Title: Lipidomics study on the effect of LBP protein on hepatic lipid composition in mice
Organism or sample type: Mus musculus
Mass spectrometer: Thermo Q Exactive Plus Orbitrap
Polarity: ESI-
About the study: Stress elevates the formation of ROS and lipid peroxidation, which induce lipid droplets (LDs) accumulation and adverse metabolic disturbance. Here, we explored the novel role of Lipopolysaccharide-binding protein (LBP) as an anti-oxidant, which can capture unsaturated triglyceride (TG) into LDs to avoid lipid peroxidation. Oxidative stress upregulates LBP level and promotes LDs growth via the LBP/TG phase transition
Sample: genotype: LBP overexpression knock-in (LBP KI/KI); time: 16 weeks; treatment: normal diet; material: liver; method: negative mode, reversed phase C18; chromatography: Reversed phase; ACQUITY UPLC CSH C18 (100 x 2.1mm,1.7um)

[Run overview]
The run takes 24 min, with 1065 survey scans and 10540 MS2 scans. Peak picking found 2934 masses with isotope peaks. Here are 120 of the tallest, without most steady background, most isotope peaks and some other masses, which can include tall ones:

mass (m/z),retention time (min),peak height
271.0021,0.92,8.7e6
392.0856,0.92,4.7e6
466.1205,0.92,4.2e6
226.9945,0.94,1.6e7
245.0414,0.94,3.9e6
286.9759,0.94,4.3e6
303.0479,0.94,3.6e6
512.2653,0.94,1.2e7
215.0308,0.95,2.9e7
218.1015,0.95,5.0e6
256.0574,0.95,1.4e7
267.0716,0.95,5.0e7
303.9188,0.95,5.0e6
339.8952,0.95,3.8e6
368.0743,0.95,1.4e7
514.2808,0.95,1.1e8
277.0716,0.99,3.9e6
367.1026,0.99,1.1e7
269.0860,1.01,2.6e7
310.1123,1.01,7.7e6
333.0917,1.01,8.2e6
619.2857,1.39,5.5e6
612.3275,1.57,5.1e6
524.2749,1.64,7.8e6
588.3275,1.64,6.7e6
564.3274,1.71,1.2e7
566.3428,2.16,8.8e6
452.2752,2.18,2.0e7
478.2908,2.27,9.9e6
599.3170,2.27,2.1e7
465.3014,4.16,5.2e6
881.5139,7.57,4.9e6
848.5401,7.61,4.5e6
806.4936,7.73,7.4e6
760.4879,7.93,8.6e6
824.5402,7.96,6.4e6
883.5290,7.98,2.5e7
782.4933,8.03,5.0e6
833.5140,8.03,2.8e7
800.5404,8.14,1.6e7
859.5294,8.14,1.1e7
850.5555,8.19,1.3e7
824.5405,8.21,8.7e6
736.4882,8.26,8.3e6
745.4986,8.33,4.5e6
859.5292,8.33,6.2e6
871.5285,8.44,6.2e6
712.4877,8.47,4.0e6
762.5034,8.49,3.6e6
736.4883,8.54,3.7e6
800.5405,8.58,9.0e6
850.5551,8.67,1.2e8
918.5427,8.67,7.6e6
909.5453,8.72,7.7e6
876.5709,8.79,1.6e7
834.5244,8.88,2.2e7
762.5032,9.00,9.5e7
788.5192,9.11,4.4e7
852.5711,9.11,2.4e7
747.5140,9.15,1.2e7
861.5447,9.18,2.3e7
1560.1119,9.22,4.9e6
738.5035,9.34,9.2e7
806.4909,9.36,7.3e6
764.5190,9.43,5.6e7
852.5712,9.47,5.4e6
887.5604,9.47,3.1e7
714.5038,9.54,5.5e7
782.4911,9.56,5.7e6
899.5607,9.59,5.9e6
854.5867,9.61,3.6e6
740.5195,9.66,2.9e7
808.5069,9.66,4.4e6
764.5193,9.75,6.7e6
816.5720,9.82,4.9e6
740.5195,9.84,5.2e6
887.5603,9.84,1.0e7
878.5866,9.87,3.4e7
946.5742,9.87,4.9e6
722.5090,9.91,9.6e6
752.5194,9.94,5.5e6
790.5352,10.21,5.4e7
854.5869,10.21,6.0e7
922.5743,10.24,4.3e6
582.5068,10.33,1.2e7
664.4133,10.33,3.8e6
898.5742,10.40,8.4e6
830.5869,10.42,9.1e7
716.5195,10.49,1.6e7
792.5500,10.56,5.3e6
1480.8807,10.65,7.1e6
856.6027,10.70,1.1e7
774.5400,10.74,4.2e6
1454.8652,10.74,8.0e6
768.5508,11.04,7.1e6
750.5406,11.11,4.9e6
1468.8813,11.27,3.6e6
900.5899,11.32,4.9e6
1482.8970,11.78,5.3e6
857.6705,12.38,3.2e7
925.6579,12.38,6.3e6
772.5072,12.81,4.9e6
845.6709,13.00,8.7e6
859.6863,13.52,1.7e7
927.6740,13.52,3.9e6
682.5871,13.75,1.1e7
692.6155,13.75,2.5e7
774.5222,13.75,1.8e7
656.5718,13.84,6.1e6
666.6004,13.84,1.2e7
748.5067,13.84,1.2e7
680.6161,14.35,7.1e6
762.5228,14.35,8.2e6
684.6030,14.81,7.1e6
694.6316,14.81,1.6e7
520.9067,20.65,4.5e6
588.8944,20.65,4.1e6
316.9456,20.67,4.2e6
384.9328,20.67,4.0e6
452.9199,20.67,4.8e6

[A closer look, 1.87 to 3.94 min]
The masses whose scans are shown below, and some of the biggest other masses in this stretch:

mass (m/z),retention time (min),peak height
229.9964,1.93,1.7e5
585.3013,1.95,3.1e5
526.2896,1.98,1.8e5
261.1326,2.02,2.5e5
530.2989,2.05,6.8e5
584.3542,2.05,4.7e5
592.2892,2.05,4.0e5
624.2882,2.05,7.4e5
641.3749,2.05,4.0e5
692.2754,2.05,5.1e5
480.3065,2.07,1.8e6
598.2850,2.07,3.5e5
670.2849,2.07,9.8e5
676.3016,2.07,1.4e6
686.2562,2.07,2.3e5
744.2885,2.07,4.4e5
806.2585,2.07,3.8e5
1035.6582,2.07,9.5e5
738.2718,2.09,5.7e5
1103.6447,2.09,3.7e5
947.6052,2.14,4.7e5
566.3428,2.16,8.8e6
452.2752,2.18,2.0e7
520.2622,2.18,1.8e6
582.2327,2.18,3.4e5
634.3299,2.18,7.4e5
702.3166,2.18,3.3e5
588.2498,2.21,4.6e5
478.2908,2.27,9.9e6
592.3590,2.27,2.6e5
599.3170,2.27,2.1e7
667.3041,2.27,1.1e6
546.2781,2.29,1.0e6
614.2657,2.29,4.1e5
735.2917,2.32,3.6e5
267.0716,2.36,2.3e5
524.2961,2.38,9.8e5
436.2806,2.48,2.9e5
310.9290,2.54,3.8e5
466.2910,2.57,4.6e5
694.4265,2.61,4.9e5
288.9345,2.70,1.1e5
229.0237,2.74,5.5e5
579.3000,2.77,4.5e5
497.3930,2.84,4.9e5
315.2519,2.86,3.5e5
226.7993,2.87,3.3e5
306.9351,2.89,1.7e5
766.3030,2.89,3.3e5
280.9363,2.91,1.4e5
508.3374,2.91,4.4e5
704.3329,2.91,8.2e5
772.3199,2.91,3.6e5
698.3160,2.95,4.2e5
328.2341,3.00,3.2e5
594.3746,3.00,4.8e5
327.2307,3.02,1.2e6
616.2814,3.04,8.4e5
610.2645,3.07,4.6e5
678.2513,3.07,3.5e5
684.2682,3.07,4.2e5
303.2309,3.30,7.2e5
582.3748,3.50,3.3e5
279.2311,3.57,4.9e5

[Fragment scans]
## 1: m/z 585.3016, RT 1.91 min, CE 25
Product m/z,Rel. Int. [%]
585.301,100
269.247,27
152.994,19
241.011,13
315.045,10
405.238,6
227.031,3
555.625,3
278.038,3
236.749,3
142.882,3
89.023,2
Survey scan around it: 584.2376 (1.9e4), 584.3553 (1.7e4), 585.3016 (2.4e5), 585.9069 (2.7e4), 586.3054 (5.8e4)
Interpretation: Fragments are those of a lysophosphatidylinositol. Mass fits LPI 17:0, C26H51O12P, as [M-H]-. The spectrum gives chain length, not branching or attachment site.
Assigned peaks: 89.023 = C3H5O3-; 152.994 = C3H6O5P-; 227.031 = C6H12O7P-; 241.011 = C6H10O8P-; 269.247 = C17H33O2-; 405.238 = C20H38O6P- loss of C6H12O6; 585.301 = precursor

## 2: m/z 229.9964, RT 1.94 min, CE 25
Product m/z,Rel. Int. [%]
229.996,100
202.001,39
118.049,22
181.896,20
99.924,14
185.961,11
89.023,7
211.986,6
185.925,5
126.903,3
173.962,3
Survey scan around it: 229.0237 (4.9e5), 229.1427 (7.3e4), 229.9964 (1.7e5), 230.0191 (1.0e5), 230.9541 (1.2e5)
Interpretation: Mass differences fit CO to 202.001. The spectrum may be mixed.

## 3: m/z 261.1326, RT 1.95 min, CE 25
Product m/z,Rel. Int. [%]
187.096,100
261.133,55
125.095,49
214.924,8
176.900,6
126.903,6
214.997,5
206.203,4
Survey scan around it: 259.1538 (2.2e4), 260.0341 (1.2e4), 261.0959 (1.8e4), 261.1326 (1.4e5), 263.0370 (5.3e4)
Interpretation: Best ion formula, uncertain: C12H21O6-.
Assigned peaks: 125.095 = C8H13O- loss of C4H8O5; 187.096 = C9H15O4- loss of C3H6O2; 261.133 = precursor

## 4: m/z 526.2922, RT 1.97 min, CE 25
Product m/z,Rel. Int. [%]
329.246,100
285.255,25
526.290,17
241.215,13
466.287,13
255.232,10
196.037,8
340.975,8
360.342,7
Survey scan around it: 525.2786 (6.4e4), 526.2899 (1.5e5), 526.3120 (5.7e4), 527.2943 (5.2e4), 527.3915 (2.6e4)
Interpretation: Lipid: LPE 22:5 (C27H46NO7P, [M-H]-).
Assigned peaks: 196.037 = C5H11NO5P-; 241.215 = C15H29O2-; 329.246 = C22H33O2- loss of C5H12NO5P; 526.290 = precursor

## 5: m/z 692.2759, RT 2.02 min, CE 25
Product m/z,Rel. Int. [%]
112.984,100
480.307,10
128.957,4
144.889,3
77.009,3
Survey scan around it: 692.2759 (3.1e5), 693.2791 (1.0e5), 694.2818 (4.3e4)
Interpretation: Unknown.

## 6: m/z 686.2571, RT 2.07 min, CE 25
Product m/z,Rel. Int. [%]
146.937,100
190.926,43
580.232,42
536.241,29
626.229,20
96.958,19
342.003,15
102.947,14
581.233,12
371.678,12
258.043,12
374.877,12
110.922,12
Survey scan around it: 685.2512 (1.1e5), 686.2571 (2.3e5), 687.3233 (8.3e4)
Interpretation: Level 4: C32H41FN7O5S2-.
Assigned peaks: 96.958 = CH2FS2-; 146.937 = C4FOS2-; 626.229 = C30H38N6O5S2-•

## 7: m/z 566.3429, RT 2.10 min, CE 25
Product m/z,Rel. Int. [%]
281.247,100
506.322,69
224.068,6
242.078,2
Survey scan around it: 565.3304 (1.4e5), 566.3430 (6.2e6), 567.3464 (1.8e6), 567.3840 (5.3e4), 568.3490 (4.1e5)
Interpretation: Ion C27H53NO9P-, likely [M+HCOO]- of C26H52NO7P; structure open. Likely class: Glycerophospholipids.
Assigned peaks: 224.068 = C7H15NO5P-; 281.247 = C18H33O2-; 506.322 = C25H49NO7P- loss of C2H4O2

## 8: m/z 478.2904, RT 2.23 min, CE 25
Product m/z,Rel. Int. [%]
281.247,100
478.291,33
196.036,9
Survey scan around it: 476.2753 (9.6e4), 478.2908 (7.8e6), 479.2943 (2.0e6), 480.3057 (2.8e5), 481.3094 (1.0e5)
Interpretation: A weak lead: LPE 18:1, C23H46NO7P, [M-H]-.
Assigned peaks: 196.036 = C5H11NO5P-; 281.247 = C18H33O2- loss of C5H12NO5P; 478.291 = precursor

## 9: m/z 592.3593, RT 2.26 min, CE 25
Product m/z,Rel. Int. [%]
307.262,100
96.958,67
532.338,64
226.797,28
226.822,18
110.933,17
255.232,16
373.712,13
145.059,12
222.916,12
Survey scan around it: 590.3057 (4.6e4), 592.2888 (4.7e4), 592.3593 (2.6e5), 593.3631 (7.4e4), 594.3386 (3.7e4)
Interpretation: Level 3: LPC 20:2 | C28H54NO7P | [M+HCOO]-. The chain is known only by its carbons and double bonds.
Assigned peaks: 255.232 = C16H31O2-; 307.262 = C20H35O2-; 532.338 = C27H51NO7P- loss of C2H4O2

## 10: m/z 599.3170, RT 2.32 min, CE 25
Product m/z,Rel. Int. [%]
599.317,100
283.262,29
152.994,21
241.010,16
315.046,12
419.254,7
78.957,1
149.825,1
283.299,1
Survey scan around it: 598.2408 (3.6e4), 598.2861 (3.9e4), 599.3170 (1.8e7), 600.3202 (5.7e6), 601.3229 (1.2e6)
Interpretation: Lipid: LPI 18:0 (C27H53O12P, [M-H]-).
Assigned peaks: 152.994 = C3H6O5P-; 241.010 = C6H10O8P-; 283.262 = C18H35O2-; 315.046 = C9H16O10P-; 419.254 = C21H40O6P- loss of C6H12O6; 599.317 = precursor

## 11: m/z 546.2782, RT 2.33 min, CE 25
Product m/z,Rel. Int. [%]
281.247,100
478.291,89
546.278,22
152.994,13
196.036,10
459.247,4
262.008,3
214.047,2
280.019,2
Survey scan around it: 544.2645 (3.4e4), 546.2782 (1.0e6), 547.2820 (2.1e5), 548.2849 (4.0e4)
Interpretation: Elutes with scan 8, and together they fit one molecule, C23H46NO7P, as [M-H]- there and [M-H+HCOONa]- here. A weak lead: LPE 18:1, C23H46NO7P, [M-H+HCOONa]-. This ion alone may not settle the call.
Assigned peaks: 281.247 = C18H33O2-; 478.291 = C23H45NO7P- loss of CHNaO2; 546.278 = precursor

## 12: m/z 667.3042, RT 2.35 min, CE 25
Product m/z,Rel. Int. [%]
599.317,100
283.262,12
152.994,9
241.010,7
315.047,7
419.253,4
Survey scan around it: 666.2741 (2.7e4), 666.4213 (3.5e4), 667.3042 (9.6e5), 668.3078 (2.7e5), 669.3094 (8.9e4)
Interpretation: Elutes with scan 10, and the two masses fit one molecule, C27H53O12P, as [M-H]- there and [M-H+HCOONa]- here. Likely the lipid LPI 18:0 (C27H53O12P, [M-H+HCOONa]-). This ion alone may not settle the call.
Assigned peaks: 283.262 = C18H35O2-; 599.317 = C27H52O12P- loss of CHNaO2

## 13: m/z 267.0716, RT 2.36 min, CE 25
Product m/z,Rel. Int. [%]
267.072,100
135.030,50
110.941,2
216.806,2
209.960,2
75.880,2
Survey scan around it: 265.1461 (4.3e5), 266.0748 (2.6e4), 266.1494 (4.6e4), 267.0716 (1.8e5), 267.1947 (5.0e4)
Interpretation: Best ion formula, uncertain: C10H11N4O5-.
Possible structures for C10H12N4O5 [M-H]- (probability): Inosine, O=c1nc[nH]c2c1ncn2C1OC(CO)C(O)C1O, p=34%; Allopurinol riboside, OCC1OC(n2ncc3c(O)ncnc32)C(O)C1O, p=4%; other, p=62%

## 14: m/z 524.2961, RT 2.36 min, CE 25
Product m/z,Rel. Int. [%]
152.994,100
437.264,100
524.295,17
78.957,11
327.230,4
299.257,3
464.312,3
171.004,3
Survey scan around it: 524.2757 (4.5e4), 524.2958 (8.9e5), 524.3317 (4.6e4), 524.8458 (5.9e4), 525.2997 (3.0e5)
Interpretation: Composition C24H47NO9P-; not identified further. Likely class: Glycerophospholipids.
Assigned peaks: 152.994 = C3H6O5P-; 437.264 = C21H42O7P- loss of C3H5NO2; 524.295 = precursor

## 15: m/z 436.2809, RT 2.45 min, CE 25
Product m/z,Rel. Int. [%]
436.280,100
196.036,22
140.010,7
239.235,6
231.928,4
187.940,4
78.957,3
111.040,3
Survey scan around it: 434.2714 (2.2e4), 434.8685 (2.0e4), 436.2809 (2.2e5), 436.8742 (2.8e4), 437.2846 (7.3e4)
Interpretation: Best ion formula, uncertain: C21H43NO6P-. A better scan would help confirm this.
Assigned peaks: 140.010 = C2H7NO4P-; 196.036 = C5H11NO5P-; 436.280 = precursor

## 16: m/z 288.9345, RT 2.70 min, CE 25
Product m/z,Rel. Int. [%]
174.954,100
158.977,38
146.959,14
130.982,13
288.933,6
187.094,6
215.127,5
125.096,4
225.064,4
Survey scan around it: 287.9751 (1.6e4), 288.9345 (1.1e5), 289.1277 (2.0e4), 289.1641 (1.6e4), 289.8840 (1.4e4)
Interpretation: Likely inorganic or metal-containing ion.

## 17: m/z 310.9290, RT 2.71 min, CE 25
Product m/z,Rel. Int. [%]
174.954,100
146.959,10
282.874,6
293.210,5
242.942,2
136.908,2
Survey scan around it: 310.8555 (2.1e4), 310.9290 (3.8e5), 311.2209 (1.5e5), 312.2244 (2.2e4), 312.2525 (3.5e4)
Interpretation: Likely inorganic or metal-containing ion.

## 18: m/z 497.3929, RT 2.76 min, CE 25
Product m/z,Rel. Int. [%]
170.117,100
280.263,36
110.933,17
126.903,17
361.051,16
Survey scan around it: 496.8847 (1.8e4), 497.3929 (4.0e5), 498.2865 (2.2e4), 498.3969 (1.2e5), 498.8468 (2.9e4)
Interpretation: Best ion formula, uncertain: C28H53N2O5-.
Assigned peaks: 170.117 = C9H16NO2-; 280.263 = C18H34NO-

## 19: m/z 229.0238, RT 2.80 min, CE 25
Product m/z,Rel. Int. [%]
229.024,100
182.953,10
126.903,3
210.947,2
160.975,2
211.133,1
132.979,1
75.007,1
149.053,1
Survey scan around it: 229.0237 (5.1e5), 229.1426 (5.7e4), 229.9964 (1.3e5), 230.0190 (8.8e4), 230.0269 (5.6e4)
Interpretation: Likely inorganic or metal-containing ion.

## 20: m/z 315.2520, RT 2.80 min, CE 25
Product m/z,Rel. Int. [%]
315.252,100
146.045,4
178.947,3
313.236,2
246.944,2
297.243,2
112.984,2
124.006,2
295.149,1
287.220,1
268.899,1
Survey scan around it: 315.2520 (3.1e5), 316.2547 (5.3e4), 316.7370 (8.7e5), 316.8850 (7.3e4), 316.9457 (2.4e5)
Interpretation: Best ion formula, uncertain: C18H35O4-.

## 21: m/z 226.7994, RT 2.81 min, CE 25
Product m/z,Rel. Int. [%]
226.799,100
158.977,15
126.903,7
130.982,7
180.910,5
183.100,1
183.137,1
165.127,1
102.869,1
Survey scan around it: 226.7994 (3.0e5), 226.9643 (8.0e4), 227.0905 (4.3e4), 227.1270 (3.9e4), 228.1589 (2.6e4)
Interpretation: Likely inorganic or metal-containing ion.

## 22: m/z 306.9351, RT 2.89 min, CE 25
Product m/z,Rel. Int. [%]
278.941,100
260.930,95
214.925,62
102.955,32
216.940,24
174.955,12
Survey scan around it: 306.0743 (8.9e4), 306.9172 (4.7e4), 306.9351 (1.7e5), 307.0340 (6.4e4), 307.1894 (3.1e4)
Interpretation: Likely inorganic or metal-containing ion.

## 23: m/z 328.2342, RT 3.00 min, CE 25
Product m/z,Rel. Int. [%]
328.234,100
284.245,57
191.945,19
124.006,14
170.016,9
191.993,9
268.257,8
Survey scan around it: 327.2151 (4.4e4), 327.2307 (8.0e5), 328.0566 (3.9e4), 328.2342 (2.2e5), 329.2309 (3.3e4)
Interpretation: Composition C22H31O2-; not identified further. The selected precursor is its M+1 isotope peak.

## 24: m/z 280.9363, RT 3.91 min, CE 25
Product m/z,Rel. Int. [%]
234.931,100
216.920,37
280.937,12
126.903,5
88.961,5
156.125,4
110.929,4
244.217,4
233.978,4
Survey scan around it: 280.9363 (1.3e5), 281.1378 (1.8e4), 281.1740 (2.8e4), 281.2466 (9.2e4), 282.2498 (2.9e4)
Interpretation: Likely inorganic or metal-containing ion. The spectrum may be mixed.

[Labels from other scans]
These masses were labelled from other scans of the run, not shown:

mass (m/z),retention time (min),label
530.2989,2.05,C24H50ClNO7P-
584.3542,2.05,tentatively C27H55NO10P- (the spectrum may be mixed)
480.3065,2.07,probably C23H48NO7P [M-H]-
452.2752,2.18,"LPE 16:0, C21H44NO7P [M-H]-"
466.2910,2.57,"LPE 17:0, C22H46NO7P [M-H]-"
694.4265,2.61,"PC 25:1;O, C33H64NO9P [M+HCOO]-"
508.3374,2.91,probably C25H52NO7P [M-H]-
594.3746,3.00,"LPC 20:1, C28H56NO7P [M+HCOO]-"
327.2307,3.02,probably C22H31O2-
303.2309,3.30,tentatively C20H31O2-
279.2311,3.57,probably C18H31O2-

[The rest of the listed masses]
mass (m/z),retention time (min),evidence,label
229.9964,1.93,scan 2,unknown
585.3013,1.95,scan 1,"LPI 17:0, C26H51O12P [M-H]-"
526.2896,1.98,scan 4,"LPE 22:5, C27H46NO7P [M-H]-"
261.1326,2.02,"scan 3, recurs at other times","tentatively C12H21O6- (perhaps background, or a peak's tail)"
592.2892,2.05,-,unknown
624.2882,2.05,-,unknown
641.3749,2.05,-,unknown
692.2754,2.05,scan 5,unknown
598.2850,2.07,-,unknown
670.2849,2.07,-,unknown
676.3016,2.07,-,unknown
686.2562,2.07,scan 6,C32H41FN7O5S2-
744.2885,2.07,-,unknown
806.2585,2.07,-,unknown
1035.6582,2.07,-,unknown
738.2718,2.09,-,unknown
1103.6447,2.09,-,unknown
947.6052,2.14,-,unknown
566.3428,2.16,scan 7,probably C26H52NO7P [M+HCOO]-
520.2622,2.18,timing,probably [M-H+HCOONa]- of the molecule that gives 452.2752 (LPE 16:0)
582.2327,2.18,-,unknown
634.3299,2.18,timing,probably [M+HCOO+HCOONa]- of the molecule that gives 566.3428 (C26H52NO7P)
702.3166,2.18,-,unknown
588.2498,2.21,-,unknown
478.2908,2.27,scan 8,"tentatively LPE 18:1, C23H46NO7P [M-H]-"
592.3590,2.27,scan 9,"LPC 20:2, C28H54NO7P [M+HCOO]-"
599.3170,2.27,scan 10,"LPI 18:0, C27H53O12P [M-H]-"
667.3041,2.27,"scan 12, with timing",probably [M-H+HCOONa]- of the molecule that gives 599.3170 (LPI 18:0)
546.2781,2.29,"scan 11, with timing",probably [M-H+HCOONa]- of the molecule that gives 478.2908 (tentatively LPE 18:1)
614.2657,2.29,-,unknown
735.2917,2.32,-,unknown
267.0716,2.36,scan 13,tentatively C10H11N4O5-
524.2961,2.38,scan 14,C24H47NO9P-
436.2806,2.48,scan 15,tentatively C21H43NO6P-
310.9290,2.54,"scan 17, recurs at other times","probably an inorganic or metal-containing ion (perhaps background, or a peak's tail)"
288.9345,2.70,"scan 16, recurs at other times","probably an inorganic or metal-containing ion (perhaps background, or a peak's tail)"
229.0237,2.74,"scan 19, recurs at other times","probably an inorganic or metal-containing ion (perhaps background, or a peak's tail)"
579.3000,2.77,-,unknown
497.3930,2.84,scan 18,tentatively C28H53N2O5-
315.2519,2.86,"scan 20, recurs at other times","tentatively C18H35O4- (perhaps background, or a peak's tail)"
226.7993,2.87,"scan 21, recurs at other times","probably an inorganic or metal-containing ion (perhaps background, or a peak's tail)"
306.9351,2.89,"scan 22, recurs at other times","probably an inorganic or metal-containing ion (perhaps background, or a peak's tail)"
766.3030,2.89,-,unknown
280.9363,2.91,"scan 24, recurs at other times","probably an inorganic or metal-containing ion (perhaps background, or a peak's tail)"
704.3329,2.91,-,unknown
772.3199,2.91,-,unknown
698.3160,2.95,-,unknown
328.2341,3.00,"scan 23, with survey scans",probably an isotope peak of 327.2307
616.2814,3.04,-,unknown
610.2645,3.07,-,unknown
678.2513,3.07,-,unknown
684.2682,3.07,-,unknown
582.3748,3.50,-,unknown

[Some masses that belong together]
- At 2.16 min, 2 masses probably come from one molecule, C26H52NO7P: 566.3428 [M+HCOO]- and 634.3299 [M+HCOO+HCOONa]-.
- At 2.18 min, 2 masses probably come from one molecule, LPE 16:0 (C21H44NO7P): 452.2752 [M-H]- and 520.2622 [M-H+HCOONa]-.
- At 2.27 min, 2 masses probably come from one molecule, LPI 18:0 (C27H53O12P): 599.3170 [M-H]- and 667.3041 [M-H+HCOONa]-.
- At 2.27 min, 2 masses probably come from one molecule, tentatively LPE 18:1 (C23H46NO7P): 478.2908 [M-H]- and 546.2781 [M-H+HCOONa]-.